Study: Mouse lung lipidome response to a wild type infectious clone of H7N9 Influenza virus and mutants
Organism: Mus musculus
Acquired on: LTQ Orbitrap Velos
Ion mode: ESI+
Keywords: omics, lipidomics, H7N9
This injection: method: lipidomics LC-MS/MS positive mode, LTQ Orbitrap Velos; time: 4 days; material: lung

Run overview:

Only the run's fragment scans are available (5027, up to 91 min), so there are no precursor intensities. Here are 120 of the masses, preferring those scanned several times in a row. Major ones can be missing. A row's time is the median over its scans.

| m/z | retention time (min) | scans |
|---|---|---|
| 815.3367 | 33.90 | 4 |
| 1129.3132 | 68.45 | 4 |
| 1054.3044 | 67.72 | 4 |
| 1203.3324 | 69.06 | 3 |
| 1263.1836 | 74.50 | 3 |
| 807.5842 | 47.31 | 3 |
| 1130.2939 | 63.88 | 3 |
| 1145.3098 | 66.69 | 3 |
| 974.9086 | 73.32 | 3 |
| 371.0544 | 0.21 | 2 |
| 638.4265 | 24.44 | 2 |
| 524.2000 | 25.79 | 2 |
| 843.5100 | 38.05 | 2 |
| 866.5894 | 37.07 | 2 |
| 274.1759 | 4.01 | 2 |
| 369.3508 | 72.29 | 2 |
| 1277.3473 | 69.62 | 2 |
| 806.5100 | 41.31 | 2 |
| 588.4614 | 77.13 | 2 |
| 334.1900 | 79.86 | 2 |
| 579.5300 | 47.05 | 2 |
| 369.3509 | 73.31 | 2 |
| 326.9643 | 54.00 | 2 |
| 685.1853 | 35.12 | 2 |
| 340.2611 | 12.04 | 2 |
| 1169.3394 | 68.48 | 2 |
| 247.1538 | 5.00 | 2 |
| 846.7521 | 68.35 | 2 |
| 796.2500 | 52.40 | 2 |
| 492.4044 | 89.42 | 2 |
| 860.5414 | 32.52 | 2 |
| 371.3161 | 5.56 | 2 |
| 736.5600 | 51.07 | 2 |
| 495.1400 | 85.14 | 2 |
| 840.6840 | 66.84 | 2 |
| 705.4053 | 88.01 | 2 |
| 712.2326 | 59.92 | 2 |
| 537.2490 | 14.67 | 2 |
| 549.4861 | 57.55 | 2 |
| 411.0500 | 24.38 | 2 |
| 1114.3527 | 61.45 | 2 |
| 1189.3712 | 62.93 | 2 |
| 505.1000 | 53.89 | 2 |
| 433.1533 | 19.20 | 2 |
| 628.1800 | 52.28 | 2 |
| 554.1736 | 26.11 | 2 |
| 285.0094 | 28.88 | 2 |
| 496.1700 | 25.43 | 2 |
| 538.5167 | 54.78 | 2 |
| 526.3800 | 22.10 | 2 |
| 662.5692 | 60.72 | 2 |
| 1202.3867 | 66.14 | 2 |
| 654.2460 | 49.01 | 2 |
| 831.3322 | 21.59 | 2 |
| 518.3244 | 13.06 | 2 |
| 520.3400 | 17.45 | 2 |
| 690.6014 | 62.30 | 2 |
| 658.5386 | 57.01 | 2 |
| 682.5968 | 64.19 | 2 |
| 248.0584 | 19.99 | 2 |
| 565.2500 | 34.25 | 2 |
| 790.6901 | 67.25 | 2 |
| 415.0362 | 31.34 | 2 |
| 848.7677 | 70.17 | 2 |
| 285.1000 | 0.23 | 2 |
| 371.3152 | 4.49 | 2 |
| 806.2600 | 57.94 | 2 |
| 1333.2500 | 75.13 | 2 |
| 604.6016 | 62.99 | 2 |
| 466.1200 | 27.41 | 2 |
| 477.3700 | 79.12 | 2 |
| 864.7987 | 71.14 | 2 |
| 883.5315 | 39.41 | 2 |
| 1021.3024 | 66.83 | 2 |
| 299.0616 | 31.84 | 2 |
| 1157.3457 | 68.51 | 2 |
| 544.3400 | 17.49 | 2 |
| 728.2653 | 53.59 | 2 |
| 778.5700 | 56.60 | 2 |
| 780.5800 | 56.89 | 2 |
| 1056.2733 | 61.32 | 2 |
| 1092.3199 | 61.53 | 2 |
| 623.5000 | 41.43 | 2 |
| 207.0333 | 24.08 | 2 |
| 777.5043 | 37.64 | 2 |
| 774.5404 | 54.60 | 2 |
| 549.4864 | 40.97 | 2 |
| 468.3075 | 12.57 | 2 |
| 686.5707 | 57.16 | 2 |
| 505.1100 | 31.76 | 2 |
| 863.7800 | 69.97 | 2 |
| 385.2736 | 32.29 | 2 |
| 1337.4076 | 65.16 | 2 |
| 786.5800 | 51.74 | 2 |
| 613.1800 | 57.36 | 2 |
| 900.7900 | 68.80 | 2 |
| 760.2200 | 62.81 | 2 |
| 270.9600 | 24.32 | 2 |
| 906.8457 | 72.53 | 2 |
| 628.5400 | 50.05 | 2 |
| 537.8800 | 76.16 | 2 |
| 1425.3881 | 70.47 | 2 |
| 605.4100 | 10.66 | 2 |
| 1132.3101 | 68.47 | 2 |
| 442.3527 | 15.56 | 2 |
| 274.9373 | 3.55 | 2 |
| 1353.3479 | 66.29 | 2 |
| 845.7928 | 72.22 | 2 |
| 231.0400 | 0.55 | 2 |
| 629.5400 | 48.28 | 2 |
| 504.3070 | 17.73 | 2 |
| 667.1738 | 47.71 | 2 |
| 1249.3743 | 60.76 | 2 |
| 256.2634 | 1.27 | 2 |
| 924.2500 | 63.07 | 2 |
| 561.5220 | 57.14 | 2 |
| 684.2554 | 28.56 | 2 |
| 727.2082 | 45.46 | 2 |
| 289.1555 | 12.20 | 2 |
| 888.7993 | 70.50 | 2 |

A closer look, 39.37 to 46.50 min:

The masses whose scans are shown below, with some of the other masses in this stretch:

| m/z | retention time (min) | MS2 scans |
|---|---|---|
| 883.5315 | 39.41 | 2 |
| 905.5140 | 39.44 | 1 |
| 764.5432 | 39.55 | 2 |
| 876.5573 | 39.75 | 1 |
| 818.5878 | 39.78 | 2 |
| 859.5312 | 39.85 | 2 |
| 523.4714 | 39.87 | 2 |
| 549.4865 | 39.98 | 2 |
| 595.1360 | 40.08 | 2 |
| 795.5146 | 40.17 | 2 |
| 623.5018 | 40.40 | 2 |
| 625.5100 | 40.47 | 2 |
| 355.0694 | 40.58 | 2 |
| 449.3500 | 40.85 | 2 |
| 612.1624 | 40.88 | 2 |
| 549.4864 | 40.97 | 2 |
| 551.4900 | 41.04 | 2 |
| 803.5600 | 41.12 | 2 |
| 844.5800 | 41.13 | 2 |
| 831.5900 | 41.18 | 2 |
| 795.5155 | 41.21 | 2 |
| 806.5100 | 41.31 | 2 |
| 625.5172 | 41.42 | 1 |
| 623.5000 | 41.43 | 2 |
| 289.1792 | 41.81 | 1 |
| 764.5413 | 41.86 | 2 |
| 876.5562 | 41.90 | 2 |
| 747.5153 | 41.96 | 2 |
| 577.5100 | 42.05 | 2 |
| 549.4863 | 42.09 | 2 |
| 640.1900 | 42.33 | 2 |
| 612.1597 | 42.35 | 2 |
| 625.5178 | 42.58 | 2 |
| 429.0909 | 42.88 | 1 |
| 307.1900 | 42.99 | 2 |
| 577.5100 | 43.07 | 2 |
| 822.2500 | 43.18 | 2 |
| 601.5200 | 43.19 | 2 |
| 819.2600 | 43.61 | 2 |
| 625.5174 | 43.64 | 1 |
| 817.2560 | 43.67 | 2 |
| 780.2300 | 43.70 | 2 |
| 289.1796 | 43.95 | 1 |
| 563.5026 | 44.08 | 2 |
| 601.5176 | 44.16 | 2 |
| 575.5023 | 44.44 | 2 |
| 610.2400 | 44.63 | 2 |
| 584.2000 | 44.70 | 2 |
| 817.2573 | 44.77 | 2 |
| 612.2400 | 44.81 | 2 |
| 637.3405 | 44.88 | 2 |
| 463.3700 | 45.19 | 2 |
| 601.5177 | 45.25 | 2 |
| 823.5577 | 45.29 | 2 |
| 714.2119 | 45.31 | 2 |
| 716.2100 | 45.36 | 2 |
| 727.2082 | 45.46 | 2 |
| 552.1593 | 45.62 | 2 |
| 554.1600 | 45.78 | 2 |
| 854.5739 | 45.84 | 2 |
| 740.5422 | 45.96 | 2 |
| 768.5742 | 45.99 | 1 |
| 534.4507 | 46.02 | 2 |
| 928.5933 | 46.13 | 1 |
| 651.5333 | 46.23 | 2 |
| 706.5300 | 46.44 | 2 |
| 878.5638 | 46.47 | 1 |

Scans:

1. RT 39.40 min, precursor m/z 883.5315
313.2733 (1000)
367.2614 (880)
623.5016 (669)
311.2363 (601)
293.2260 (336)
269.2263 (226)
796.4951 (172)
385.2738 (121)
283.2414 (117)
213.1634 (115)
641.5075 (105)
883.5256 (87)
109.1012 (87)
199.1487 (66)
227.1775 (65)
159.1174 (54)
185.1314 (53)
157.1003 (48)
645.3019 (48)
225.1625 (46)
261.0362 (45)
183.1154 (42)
[M+H]+ of PI 38:6, C47H79O13P. (p = 0.94).
Peaks:
- 883.5256 C47H80O13P+ (precursor)
- 645.3019 C31H50O12P+
- 641.5075 C41H70O3P+
- 385.2738 C25H37O3+
- 313.2733 C19H37O3+
- 311.2363 C22H31O+
- 293.2260 C22H29+
- 283.2414 C21H31+
- 269.2263 C20H29+
- 261.0362 C6H14O9P+
- 213.1634 C16H21+
- 199.1487 C15H19+
- 183.1154 C7H20O3P+
- 159.1174 C12H15+
- 157.1003 C12H13+
- 109.1012 C8H13+

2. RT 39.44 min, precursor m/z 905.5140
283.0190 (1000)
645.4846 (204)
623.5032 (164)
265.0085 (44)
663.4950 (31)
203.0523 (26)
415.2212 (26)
Appears at about the same time as scan 1, and the two masses fit one molecule, C47H79O13P, as [M+H]+ there and [M+Na]+ here. [M+Na]+ of PI 38:6, C47H79O13P. (p = 0.98).
Peaks:
- 283.0190 C6H13NaO9P+
- 265.0085 C6H11NaO8P+

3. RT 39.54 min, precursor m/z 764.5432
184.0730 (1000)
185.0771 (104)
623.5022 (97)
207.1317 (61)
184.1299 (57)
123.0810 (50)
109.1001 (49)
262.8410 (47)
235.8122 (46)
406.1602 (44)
Probably PS 34:0, C40H78NO10P, as [M+H]+. (p = 0.81).
Peaks:
- 623.5022 C34H72O7P+
- 184.0730 C5H15NO4P+
- 123.0810 C8H11O+

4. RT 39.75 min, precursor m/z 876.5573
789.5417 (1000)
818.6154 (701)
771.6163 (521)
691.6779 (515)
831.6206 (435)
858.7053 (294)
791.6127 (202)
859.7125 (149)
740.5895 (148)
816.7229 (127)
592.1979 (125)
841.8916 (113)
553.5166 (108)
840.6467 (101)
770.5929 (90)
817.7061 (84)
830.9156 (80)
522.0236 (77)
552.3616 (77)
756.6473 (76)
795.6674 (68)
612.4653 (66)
Tentative composition C45H83NO13P+. Much of the strong signal is not assigned to this ion.

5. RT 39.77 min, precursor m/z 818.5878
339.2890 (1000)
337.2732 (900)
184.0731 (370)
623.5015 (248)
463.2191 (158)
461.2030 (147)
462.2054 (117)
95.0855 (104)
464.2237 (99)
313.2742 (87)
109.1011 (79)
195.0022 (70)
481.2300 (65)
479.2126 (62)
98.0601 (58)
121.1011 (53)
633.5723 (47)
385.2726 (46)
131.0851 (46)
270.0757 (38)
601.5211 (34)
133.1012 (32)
Probably PS 38:1, C44H84NO10P, as [M+H]+. (p = 0.89).
Peaks:
- 339.2890 C21H39O3+
- 337.2732 C21H37O3+
- 313.2742 C19H37O3+
- 184.0731 C5H15NO4P+
- 131.0851 C10H11+
- 121.1011 C9H13+
- 109.1011 C8H13+
- 98.0601 C5H8NO+
- 95.0855 C7H11+

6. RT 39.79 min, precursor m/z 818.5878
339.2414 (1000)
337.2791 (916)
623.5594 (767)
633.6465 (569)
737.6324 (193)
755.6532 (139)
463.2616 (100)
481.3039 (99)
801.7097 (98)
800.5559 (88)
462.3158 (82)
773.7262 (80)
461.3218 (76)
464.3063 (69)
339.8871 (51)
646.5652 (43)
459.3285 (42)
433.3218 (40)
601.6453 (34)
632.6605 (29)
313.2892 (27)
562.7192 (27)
Tentative composition C44H85NO10P+.

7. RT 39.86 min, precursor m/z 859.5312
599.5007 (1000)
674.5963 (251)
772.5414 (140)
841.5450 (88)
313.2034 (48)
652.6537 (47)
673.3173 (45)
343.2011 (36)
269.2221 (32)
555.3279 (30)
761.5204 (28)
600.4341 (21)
Ion C45H80O13P+, likely [M+H]+ of C45H79O13P; structure open. (p = 0.92).
Peaks:
- 599.5007 C39H67O4+

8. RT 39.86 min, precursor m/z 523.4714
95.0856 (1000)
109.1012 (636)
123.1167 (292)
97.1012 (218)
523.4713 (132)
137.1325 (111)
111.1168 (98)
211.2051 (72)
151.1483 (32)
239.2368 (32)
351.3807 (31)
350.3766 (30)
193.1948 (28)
Tentative composition C33H63O4+.
Peaks:
- 523.4713 C33H63O4+ (precursor)
- 211.2051 C14H27O+
- 137.1325 C10H17+
- 123.1167 C9H15+
- 111.1168 C8H15+
- 109.1012 C8H13+
- 97.1012 C7H13+
- 95.0856 C7H11+

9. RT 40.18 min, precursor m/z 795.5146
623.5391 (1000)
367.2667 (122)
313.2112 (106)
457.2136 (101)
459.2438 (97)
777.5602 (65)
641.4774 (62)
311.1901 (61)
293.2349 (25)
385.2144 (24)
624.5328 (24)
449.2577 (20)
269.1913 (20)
Ion C44H76O10P+, likely [M+H-H2O]+ of C44H77O11P; structure open. A better scan would help confirm this. (p = 0.90).
Peaks:
- 623.5391 C42H71O3+

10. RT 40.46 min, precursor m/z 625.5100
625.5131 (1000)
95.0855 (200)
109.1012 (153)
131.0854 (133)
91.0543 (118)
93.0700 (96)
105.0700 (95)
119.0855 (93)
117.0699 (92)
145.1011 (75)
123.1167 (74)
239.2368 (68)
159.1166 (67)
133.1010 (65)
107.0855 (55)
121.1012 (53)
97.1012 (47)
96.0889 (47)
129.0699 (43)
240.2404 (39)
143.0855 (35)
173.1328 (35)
By mass alone: 173.1328 C13H17+, 159.1166 C12H15+, 145.1011 C11H13+, 143.0855 C11H11+, 133.1010 C10H13+, 131.0854 C10H11+, 129.0699 C10H9+, 123.1167 C9H15+, 121.1012 C9H13+, 119.0855 C9H11+, 117.0699 C9H9+, 109.1012 C8H13+, 107.0855 C8H11+, 105.0700 C8H9+, 97.1012 C7H13+, 95.0855 C7H11+, 93.0700 C7H9+, 91.0543 C7H7+.

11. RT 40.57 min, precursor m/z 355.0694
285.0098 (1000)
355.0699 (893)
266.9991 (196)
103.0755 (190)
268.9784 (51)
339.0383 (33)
Likely siloxane background ion. (p = 0.95)

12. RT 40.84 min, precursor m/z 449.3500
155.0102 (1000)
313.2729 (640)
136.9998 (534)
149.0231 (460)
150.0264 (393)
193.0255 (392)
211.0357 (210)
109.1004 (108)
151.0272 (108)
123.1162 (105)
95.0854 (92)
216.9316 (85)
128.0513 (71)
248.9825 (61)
By mass alone: 123.1162 C9H15+, 109.1004 C8H13+, 95.0854 C7H11+.

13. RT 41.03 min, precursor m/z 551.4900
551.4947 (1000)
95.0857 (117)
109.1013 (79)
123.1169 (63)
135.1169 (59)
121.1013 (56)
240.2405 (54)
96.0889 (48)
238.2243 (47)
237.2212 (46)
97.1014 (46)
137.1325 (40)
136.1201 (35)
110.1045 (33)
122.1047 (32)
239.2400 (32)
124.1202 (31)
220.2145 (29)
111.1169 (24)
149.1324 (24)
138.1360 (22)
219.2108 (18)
By mass alone: 149.1324 C11H17+, 137.1325 C10H17+, 135.1169 C10H15+, 123.1169 C9H15+, 121.1013 C9H13+, 111.1169 C8H15+, 109.1013 C8H13+, 97.1014 C7H13+, 95.0857 C7H11+.

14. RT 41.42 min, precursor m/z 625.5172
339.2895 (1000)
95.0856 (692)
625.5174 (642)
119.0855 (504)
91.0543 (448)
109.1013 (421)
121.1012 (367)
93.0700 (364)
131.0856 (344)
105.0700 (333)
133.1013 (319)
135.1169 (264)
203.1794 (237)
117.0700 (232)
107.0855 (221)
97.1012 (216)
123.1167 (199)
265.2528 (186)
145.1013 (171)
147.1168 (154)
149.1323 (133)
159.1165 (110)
Ion C41H69O4+, likely [M+H-H2O]+ of C41H70O5; structure open. (p = 0.98).
Peaks:
- 625.5174 C41H69O4+ (precursor)
- 339.2895 C21H39O3+
- 265.2528 C18H33O+
- 203.1794 C15H23+
- 159.1165 C12H15+
- 149.1323 C11H17+
- 147.1168 C11H15+
- 145.1013 C11H13+
- 135.1169 C10H15+
- 133.1013 C10H13+
- 131.0856 C10H11+
- 123.1167 C9H15+
- 121.1012 C9H13+
- 119.0855 C9H11+
- 117.0700 C9H9+
- 109.1013 C8H13+
- 107.0855 C8H11+
- 105.0700 C8H9+
- 97.1012 C7H13+
- 95.0856 C7H11+
- 93.0700 C7H9+
- 91.0543 C7H7+

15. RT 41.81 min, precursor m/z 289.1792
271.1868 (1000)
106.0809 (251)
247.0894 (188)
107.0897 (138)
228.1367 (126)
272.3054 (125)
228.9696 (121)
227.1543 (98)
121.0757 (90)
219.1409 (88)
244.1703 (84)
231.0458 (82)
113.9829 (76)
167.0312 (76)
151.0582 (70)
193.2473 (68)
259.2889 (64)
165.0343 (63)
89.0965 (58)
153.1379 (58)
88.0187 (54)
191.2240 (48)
By mass alone: 153.1379 C9H17N2+, 89.0965 C5H13O+.

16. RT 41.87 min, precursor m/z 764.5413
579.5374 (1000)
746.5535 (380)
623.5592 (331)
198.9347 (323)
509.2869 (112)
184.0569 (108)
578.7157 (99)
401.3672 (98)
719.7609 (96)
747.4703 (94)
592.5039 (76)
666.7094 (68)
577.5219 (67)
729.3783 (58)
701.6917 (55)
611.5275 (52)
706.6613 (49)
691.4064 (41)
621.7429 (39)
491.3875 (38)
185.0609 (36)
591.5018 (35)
phosphatidylserine; PS 34:0; C40H78NO10P; [M+H]+.
Peaks:
- 623.5592 C39H75O5+
- 592.5039 C33H71NO5P+
- 509.2869 C24H46O9P+

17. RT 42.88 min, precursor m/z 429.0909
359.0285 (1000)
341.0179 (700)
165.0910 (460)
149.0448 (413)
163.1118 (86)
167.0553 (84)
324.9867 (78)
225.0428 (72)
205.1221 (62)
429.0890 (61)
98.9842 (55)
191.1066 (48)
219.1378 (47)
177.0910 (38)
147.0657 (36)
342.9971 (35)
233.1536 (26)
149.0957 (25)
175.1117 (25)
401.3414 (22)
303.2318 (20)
Likely siloxane background ion. (p = 0.95)

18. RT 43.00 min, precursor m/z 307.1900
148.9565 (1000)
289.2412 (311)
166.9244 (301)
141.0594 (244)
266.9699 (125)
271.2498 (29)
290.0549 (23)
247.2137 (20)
Composition C18H27O4+; not identified further. A better scan would help confirm this. Much of the strong signal is not assigned to this ion.

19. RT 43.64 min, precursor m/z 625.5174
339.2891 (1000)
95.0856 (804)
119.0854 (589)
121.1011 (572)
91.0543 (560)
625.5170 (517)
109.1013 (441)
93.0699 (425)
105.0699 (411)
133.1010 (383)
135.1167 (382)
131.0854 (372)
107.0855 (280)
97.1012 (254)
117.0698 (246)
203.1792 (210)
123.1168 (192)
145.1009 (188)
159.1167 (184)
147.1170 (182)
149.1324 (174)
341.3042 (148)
Ion C41H69O4+, likely [M+H-H2O]+ of C41H70O5; structure open. (p = 0.98).
Peaks:
- 625.5170 C41H69O4+ (precursor)
- 341.3042 C21H41O3+
- 339.2891 C21H39O3+
- 203.1792 C15H23+
- 159.1167 C12H15+
- 149.1324 C11H17+
- 147.1170 C11H15+
- 145.1009 C11H13+
- 135.1167 C10H15+
- 133.1010 C10H13+
- 131.0854 C10H11+
- 123.1168 C9H15+
- 121.1011 C9H13+
- 119.0854 C9H11+
- 117.0698 C9H9+
- 109.1013 C8H13+
- 107.0855 C8H11+
- 105.0699 C8H9+
- 97.1012 C7H13+
- 95.0856 C7H11+
- 93.0699 C7H9+
- 91.0543 C7H7+

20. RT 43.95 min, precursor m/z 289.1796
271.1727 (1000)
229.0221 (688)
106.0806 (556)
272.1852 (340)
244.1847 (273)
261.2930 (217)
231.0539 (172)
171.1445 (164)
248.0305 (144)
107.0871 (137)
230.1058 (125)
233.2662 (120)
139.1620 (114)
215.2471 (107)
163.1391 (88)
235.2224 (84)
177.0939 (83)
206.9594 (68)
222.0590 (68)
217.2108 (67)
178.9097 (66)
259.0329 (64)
Composition C18H25O3+; not identified further. A better scan would help confirm this. Much of the strong signal is not assigned to this ion.

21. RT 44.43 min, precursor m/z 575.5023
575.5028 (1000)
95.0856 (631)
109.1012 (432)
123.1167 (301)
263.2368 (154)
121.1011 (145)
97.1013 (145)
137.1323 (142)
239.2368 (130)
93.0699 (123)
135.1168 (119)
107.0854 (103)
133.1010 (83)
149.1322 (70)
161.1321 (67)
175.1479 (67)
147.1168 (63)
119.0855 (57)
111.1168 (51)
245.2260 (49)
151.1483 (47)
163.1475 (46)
Composition C37H67O4+; not identified further. (p = 0.99).
Peaks:
- 575.5028 C37H67O4+ (precursor)
- 263.2368 C18H31O+
- 245.2260 C18H29+
- 239.2368 C16H31O+
- 175.1479 C13H19+
- 163.1475 C12H19+
- 161.1321 C12H17+
- 151.1483 C11H19+
- 149.1322 C11H17+
- 147.1168 C11H15+
- 137.1323 C10H17+
- 135.1168 C10H15+
- 133.1010 C10H13+
- 123.1167 C9H15+
- 121.1011 C9H13+
- 119.0855 C9H11+
- 111.1168 C8H15+
- 109.1012 C8H13+
- 107.0854 C8H11+
- 97.1013 C7H13+
- 95.0856 C7H11+
- 93.0699 C7H9+

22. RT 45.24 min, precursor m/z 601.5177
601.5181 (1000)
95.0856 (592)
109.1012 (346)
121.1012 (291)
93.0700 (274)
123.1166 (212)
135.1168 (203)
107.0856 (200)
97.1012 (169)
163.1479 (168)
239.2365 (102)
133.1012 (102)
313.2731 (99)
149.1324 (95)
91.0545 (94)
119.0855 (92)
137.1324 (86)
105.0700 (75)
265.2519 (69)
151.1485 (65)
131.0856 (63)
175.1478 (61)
Ion C39H69O4+, likely [M+H-H2O]+ of C39H70O5; structure open. (p = 0.96).
Peaks:
- 601.5181 C39H69O4+ (precursor)
- 313.2731 C19H37O3+
- 265.2519 C18H33O+
- 239.2365 C16H31O+
- 175.1478 C13H19+
- 163.1479 C12H19+
- 151.1485 C11H19+
- 149.1324 C11H17+
- 137.1324 C10H17+
- 135.1168 C10H15+
- 133.1012 C10H13+
- 131.0856 C10H11+
- 123.1166 C9H15+
- 121.1012 C9H13+
- 119.0855 C9H11+
- 109.1012 C8H13+
- 107.0856 C8H11+
- 105.0700 C8H9+
- 97.1012 C7H13+
- 95.0856 C7H11+
- 93.0700 C7H9+
- 91.0545 C7H7+

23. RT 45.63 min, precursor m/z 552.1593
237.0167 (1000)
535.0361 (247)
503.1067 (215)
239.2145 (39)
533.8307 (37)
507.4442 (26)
Unknown.

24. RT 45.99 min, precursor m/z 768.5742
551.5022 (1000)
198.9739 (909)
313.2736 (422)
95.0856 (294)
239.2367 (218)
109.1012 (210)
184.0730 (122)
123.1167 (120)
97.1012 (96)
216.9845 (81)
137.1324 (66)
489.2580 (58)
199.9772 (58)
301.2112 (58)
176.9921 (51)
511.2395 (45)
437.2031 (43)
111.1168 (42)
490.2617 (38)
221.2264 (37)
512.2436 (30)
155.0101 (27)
By mass alone: 137.1324 C10H17+, 123.1167 C9H15+, 109.1012 C8H13+, 97.1012 C7H13+, 95.0856 C7H11+.

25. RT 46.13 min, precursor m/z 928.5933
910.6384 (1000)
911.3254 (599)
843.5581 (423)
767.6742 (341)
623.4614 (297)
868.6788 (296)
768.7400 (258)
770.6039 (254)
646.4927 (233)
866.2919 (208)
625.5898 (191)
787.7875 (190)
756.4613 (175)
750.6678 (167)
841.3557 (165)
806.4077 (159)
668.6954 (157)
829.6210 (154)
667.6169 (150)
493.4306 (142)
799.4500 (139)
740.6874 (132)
Tentative composition C49H87NO13P+. A better scan would help confirm this. Much of the strong signal is not assigned to this ion.

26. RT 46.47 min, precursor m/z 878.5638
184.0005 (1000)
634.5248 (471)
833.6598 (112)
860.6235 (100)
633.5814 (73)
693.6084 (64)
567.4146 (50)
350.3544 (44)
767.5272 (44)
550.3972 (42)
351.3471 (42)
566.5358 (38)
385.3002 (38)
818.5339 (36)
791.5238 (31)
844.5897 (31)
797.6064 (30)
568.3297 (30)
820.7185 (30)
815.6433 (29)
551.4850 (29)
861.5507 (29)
Tentative composition C50H82NNaO8P+. Another ion of the same compound would help confirm this. (p = 0.72).
Peaks:
- 550.3972 C30H58NNaO4P+

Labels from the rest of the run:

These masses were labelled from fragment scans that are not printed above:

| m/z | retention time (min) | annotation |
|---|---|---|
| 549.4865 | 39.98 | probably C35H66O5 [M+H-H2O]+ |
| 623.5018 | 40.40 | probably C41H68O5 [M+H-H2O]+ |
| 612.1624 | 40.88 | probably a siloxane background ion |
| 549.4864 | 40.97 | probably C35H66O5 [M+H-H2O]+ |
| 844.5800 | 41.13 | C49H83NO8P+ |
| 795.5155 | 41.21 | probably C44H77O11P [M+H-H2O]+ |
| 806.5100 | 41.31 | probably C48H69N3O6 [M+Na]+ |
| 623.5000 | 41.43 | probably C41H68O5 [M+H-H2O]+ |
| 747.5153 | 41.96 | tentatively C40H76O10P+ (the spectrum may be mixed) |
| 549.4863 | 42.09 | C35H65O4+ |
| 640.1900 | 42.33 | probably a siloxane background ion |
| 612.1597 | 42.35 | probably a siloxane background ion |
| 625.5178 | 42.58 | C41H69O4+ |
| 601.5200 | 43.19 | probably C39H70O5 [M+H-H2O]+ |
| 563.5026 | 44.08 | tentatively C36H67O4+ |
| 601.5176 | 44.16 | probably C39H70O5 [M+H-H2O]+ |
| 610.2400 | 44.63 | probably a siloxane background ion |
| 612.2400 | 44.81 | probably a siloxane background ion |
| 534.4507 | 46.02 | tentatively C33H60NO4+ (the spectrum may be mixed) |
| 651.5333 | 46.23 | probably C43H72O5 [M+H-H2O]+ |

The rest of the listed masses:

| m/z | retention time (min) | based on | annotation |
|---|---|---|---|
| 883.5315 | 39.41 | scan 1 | PI 38:6, C47H79O13P [M+H]+ |
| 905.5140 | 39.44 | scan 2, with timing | probably [M+Na]+ of the molecule that gives 883.5315 (PI 38:6) |
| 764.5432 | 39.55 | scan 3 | likely PS 34:0, C40H78NO10P [M+H]+ |
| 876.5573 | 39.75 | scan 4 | tentatively C45H83NO13P+ (the spectrum may be mixed) |
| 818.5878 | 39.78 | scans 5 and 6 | likely PS 38:1, C44H84NO10P [M+H]+ |
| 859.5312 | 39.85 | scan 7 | probably C45H79O13P [M+H]+ |
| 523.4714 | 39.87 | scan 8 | tentatively C33H63O4+ |
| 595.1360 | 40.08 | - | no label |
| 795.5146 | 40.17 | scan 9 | probably C44H77O11P [M+H-H2O]+ |
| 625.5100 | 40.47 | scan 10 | no label |
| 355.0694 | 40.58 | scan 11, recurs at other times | probably a siloxane background ion (perhaps background, or a peak's tail) |
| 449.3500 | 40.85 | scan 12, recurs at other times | no label (perhaps background, or a peak's tail) |
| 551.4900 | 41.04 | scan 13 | no label |
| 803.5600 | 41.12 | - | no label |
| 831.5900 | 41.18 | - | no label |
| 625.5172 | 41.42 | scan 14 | probably C41H70O5 [M+H-H2O]+ |
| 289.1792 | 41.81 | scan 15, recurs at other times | no label (perhaps background, or a peak's tail) |
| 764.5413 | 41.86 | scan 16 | PS 34:0, C40H78NO10P [M+H]+ |
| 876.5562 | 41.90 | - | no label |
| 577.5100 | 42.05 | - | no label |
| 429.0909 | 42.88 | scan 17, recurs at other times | probably a siloxane background ion (perhaps background, or a peak's tail) |
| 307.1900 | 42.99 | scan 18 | probably C18H27O4+ (the spectrum may be mixed) |
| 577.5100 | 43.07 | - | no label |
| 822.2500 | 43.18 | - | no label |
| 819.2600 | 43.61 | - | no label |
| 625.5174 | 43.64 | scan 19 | probably C41H70O5 [M+H-H2O]+ |
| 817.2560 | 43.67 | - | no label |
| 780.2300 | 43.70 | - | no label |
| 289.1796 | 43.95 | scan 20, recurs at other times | probably C18H25O3+ (the spectrum may be mixed) (perhaps background, or a peak's tail) |
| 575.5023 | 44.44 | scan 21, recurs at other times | C37H67O4+ (perhaps background, or a peak's tail) |
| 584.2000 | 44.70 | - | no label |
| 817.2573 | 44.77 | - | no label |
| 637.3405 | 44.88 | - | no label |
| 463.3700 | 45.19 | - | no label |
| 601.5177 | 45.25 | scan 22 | probably C39H70O5 [M+H-H2O]+ |
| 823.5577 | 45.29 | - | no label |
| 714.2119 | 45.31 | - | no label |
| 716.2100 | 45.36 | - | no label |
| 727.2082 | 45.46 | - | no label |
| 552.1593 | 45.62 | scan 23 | no label |
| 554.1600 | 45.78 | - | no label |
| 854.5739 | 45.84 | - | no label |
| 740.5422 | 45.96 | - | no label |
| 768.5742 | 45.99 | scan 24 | no label |
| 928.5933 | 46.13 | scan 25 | tentatively C49H87NO13P+ (the spectrum may be mixed) |
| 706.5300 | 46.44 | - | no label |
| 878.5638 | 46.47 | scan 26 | tentatively C50H82NNaO8P+ |

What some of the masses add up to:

- At 39.41 min, 2 masses probably come from one molecule, PI 38:6 (C47H79O13P): 883.5315 [M+H]+ and 905.5140 [M+Na]+.